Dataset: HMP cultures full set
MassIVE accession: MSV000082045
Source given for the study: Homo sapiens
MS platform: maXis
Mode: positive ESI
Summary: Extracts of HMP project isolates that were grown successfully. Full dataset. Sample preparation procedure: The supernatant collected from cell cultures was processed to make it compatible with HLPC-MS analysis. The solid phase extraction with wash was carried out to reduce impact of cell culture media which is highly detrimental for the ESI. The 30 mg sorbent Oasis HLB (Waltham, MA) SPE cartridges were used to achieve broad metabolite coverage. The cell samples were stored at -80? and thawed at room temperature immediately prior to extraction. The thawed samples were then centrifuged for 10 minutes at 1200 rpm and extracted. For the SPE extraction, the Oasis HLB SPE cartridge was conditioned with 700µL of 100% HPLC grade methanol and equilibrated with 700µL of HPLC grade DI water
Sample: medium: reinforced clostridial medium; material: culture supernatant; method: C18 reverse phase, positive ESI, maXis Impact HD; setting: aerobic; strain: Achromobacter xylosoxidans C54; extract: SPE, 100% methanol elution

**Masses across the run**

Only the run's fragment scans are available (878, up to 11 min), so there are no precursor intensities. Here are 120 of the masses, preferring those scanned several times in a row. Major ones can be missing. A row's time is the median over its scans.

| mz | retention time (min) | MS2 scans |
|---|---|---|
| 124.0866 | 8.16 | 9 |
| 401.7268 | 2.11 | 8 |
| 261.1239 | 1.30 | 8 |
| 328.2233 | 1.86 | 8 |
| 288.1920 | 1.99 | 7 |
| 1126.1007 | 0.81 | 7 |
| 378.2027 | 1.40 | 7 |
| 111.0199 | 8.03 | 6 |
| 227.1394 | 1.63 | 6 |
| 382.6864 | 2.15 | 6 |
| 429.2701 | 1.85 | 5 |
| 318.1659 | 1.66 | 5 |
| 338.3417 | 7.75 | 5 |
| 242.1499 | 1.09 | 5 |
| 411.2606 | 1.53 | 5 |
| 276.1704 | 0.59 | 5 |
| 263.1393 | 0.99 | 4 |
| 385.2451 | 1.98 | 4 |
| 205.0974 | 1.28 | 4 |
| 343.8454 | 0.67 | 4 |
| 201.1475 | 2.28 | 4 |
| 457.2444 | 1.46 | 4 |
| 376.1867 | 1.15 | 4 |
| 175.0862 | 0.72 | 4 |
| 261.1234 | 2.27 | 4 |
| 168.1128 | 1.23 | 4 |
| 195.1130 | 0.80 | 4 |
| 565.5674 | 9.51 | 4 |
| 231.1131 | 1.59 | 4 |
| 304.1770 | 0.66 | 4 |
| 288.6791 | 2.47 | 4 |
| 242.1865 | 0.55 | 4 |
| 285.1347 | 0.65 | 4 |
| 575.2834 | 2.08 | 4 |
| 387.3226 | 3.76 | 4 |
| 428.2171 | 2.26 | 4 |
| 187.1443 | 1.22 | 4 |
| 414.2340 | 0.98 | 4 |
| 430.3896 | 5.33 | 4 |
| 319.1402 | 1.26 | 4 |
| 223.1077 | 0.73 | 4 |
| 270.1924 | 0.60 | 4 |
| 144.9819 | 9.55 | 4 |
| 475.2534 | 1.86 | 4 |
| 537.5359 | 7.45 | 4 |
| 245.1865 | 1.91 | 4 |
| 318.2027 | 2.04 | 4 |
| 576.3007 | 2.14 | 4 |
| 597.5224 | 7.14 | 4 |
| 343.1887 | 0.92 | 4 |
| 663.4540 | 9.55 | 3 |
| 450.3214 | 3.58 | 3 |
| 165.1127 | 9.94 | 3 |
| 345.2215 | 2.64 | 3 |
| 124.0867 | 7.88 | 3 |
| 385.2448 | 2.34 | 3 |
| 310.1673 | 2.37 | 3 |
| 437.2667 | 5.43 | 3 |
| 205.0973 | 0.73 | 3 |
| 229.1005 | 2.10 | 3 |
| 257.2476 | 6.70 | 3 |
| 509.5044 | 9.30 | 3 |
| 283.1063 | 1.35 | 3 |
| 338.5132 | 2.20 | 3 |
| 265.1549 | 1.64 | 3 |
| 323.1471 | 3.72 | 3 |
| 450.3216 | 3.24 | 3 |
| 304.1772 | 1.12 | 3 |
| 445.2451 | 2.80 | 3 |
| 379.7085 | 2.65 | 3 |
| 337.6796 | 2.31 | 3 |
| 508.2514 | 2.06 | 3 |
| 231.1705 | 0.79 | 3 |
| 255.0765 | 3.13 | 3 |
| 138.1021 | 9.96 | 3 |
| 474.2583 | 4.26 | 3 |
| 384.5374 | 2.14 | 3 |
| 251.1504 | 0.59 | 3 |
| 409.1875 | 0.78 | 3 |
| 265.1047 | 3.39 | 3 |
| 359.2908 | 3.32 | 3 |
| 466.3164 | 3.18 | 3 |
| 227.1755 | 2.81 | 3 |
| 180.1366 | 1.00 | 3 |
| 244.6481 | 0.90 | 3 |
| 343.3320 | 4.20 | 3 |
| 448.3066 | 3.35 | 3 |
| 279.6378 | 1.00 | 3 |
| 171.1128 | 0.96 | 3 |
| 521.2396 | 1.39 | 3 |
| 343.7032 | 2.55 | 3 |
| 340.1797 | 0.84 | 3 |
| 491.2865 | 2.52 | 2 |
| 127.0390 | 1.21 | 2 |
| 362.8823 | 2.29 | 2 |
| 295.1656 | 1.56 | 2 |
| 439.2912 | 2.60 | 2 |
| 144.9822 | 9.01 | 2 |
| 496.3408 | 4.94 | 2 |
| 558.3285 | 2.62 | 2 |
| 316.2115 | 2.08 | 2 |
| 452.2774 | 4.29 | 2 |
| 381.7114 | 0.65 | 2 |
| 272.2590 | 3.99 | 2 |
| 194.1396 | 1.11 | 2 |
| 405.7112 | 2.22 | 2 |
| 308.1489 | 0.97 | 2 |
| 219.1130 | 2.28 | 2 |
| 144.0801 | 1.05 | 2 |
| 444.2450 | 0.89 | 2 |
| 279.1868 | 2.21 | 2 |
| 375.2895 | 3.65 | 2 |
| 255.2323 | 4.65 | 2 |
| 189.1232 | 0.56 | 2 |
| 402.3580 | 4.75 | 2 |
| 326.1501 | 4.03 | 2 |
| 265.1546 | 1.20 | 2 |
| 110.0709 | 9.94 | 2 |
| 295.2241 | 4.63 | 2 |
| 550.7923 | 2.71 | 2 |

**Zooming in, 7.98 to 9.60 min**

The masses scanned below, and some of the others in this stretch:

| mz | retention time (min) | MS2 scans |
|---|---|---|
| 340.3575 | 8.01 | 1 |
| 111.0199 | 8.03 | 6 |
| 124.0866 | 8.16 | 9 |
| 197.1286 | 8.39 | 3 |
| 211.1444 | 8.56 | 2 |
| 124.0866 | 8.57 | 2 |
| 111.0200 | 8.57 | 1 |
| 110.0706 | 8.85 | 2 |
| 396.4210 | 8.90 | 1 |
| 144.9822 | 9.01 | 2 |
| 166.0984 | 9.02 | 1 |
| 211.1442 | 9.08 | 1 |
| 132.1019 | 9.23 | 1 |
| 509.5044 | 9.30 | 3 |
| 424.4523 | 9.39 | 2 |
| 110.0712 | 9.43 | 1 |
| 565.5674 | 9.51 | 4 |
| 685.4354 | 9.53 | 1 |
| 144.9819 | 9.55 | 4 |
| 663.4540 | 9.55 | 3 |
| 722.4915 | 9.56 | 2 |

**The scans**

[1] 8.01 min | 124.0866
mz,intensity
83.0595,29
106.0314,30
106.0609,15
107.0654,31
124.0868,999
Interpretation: Ion formula probably C6H10N3+.

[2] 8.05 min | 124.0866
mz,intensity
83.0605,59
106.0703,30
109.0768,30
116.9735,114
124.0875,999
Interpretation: Ion formula probably C6H10N3+.

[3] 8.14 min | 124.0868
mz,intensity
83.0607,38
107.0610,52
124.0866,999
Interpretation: The ion is C6H10N3+.
Assigned peaks: 83.0607 = C4H7N2+ loss of C2H3N; 107.0610 = C6H7N2+ loss of NH3; 124.0866 = C6H10N3+ (precursor)

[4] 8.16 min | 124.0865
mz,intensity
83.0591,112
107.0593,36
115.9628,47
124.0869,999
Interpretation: The ion is C6H10N3+.
Assigned peaks: 83.0591 = C4H7N2+ loss of C2H3N; 107.0593 = C6H7N2+ loss of NH3; 124.0869 = C6H10N3+ (precursor)

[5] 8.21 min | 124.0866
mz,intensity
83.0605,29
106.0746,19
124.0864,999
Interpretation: The ion is C6H10N3+. This scan alone may not settle the call.
Assigned peaks: 83.0605 = C4H7N2+ loss of C2H3N; 124.0864 = C6H10N3+ (precursor)

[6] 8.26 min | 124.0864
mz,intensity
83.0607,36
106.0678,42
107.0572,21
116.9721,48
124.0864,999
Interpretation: The ion is C6H10N3+.

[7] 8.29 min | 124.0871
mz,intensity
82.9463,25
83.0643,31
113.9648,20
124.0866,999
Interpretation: Ion formula probably C6H10N3+.

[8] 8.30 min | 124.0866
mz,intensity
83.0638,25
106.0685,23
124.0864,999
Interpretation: Ion formula probably C6H10N3+. This scan alone may not settle the call.

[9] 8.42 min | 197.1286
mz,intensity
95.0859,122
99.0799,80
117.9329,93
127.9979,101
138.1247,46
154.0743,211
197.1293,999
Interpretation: C10H17N2O2+; most likely C10H16N2O2 as [M+H]+. No structure assigned.
Assigned peaks: 95.0859 = C7H11+; 99.0799 = C6H11O+ loss of C4H6N2O; 154.0743 = C7H10N2O2+•; 197.1293 = C10H17N2O2+ (precursor)
Ranked candidates for C10H16N2O2 [M+H]+: 5-butyl-3,6-dimethyl-1H-pyrimidine-2,4-dione, CCCCc1c(C)[nH]c(=O)n(C)c1=O, p=14%; not listed, p=86%

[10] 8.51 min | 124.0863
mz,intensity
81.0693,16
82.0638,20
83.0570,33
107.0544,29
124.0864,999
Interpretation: The ion is C6H10N3+.

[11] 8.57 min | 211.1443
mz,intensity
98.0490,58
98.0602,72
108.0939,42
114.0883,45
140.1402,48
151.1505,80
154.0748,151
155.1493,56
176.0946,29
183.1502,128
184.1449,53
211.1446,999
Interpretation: The ion is C11H19N2O2+.

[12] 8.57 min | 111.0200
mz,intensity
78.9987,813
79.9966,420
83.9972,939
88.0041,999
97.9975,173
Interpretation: Ion formula probably C2H8O3P+. This scan alone may not settle the call. Some main peaks are unassigned, so the spectrum may be mixed.

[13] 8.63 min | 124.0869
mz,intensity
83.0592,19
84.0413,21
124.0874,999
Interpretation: The ion is C6H10N3+. This scan alone may not settle the call.

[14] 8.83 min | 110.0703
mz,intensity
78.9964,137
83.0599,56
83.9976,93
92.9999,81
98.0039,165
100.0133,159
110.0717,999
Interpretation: The ion is C5H8N3+. This scan alone may not settle the call.

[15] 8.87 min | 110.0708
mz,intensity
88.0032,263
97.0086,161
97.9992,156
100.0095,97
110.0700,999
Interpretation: C5H8N3+; most likely C5H7N3 as [M+H]+. No structure assigned.

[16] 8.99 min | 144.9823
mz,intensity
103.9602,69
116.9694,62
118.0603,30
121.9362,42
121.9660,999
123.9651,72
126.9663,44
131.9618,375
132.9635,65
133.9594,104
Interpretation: Likely inorganic or metal-containing ion.

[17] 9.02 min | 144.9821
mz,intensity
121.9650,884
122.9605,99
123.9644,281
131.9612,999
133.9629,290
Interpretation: Ion formula probably C2H7ClO3P+. Some main peaks are unassigned, so the spectrum may be mixed.

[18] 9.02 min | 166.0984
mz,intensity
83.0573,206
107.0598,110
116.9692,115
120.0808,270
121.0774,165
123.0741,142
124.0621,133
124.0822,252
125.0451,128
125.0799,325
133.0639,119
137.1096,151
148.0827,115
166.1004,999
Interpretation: Losses from the precursor: CH3NO to 121.0774. Fragments with one fitting formula: 120.0808 C8H10N+, 107.0598 C6H7N2+. Possible markers: 120.0808 (phenylalanine immonium).

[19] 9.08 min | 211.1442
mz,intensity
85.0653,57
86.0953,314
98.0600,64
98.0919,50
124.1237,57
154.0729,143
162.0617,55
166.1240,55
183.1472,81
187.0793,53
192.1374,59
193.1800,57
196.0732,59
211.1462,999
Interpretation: Fragments with one fitting formula: 86.0953 C5H12N+, 85.0653 C5H9O+. Possible markers: 86.0953 (leucine or isoleucine immonium). Formula candidates: C11H19N2O2+ 0.27.

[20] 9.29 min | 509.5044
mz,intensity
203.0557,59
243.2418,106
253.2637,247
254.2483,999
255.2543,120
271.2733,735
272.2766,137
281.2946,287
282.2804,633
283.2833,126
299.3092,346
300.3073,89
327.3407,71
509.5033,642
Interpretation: C32H65N2O2+; most likely C32H64N2O2 as [M+H]+. No structure assigned.
Assigned peaks: 243.2418 = C14H31N2O+; 253.2637 = C16H33N2+; 254.2483 = C16H32NO+; 271.2733 = C16H35N2O+; 281.2946 = C18H37N2+; 282.2804 = C18H36NO+; 509.5033 = C32H65N2O2+ (precursor)
Ranked candidates for C32H64N2O2 [M+H]+: N-[2-(tetradecanoylamino)ethyl]hexadecanamide, CCCCCCCCCCCCCCCC(=O)NCCNC(=O)CCCCCCCCCCCCC, p=50%; not listed, p=50%

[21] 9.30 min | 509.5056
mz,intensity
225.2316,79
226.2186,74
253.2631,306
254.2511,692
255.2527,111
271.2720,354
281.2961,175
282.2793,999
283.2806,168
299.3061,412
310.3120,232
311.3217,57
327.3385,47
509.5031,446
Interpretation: C32H65N2O2+; most likely C32H64N2O2 as [M+H]+. No structure assigned. Class: Fatty Acyls.
Assigned peaks: 225.2316 = C14H29N2+; 253.2631 = C16H33N2+; 271.2720 = C16H35N2O+; 281.2961 = C18H37N2+; 282.2793 = C18H36NO+; 299.3061 = C18H39N2O+; 310.3120 = C20H40NO+; 327.3385 = C20H43N2O+; 509.5031 = C32H65N2O2+ (precursor)
Ranked candidates for C32H64N2O2 [M+H]+: N-[2-(tetradecanoylamino)ethyl]hexadecanamide, CCCCCCCCCCCCCCCC(=O)NCCNC(=O)CCCCCCCCCCCCC, p=50%; not listed, p=50%

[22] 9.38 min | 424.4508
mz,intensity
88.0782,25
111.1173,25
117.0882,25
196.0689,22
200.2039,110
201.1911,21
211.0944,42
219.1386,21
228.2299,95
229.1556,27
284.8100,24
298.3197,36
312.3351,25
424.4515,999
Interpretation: Fragments with one fitting formula: 111.1173 C8H15+.

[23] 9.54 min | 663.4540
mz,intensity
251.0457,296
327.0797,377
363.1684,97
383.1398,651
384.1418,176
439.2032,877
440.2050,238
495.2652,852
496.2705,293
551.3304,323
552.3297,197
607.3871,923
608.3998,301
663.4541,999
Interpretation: Neutral formula C42H63O4P ([M+H]+); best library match Tris(2,4-di-tert-butylphenyl)phosphate, SMILES C(C)(C)(C)c1cc(C(C)(C)C)ccc1OP(=O)(Oc1ccc(C(C)(C)C)cc1C(C)(C)C)Oc1ccc(C(C)(C)C)cc1C(C)(C)C. Belongs to Organic acids and derivatives / Organic phosphoric acids and derivatives.
Assigned peaks: 383.1398 = C22H24O4P+; 439.2032 = C26H32O4P+; 495.2652 = C30H40O4P+; 551.3304 = C34H48O4P+; 607.3871 = C38H56O4P+ loss of C4H8; 608.3998 = C38H57O4P+•; 663.4541 = C42H64O4P+ (precursor)

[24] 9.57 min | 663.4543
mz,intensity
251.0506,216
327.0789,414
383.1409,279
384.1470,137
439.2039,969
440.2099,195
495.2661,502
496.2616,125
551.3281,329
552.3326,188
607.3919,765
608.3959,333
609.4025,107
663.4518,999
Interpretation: Tentative: Tris(2,4-di-tert-butylphenyl)phosphate (C42H63O4P, [M+H]+), CC(C)(C)c1ccc(OP(=O)(Oc2ccc(C(C)(C)C)cc2C(C)(C)C)Oc2ccc(C(C)(C)C)cc2C(C)(C)C)c(C(C)(C)C)c1, or a close isomer.
Assigned peaks: 383.1409 = C22H24O4P+; 439.2039 = C26H32O4P+; 495.2661 = C30H40O4P+; 551.3281 = C34H48O4P+; 552.3326 = C34H49O4P+•; 607.3919 = C38H56O4P+ loss of C4H8; 609.4025 = C38H58O4P+ loss of C4H6; 663.4518 = C42H64O4P+ (precursor)

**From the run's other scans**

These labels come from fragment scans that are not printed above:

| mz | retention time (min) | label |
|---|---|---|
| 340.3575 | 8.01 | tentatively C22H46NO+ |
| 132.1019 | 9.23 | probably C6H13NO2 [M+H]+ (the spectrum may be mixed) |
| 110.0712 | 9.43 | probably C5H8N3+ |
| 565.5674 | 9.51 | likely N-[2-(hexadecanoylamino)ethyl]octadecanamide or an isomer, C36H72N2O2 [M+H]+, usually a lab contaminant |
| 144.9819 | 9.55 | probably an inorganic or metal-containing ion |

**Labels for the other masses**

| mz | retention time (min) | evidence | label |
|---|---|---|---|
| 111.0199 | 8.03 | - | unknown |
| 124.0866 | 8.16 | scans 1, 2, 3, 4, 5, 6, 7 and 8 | tentatively C6H10N3+ |
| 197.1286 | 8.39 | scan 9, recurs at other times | probably C10H16N2O2 [M+H]+ (perhaps background, or a peak's tail) |
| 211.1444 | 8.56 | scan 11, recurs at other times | probably C11H19N2O2+ (perhaps background, or a peak's tail) |
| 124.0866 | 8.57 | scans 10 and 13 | probably C6H10N3+ |
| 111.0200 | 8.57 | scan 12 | tentatively C2H8O3P+ (the spectrum may be mixed) |
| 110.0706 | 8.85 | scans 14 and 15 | probably C5H7N3 [M+H]+ |
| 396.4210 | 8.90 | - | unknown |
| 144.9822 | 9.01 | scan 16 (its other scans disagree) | probably an inorganic or metal-containing ion |
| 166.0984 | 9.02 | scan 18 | unknown |
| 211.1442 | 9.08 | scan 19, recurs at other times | unknown (perhaps background, or a peak's tail) |
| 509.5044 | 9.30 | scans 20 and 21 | probably C32H64N2O2 [M+H]+ |
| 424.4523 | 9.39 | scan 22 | unknown |
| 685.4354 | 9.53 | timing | probably [M+Na]+ of the molecule that gives 663.4540 (putatively Tris(2,4-di-tert-butylphenyl)phosphate), usually a lab contaminant |
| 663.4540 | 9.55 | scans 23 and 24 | putatively Tris(2,4-di-tert-butylphenyl)phosphate, C42H63O4P [M+H]+, usually a lab contaminant |
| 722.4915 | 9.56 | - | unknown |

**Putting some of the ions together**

- At 9.55 min, 2 masses probably come from one molecule, putatively Tris(2,4-di-tert-butylphenyl)phosphate (C42H63O4P), usually a lab contaminant: 663.4540 [M+H]+ and 685.4354 [M+Na]+.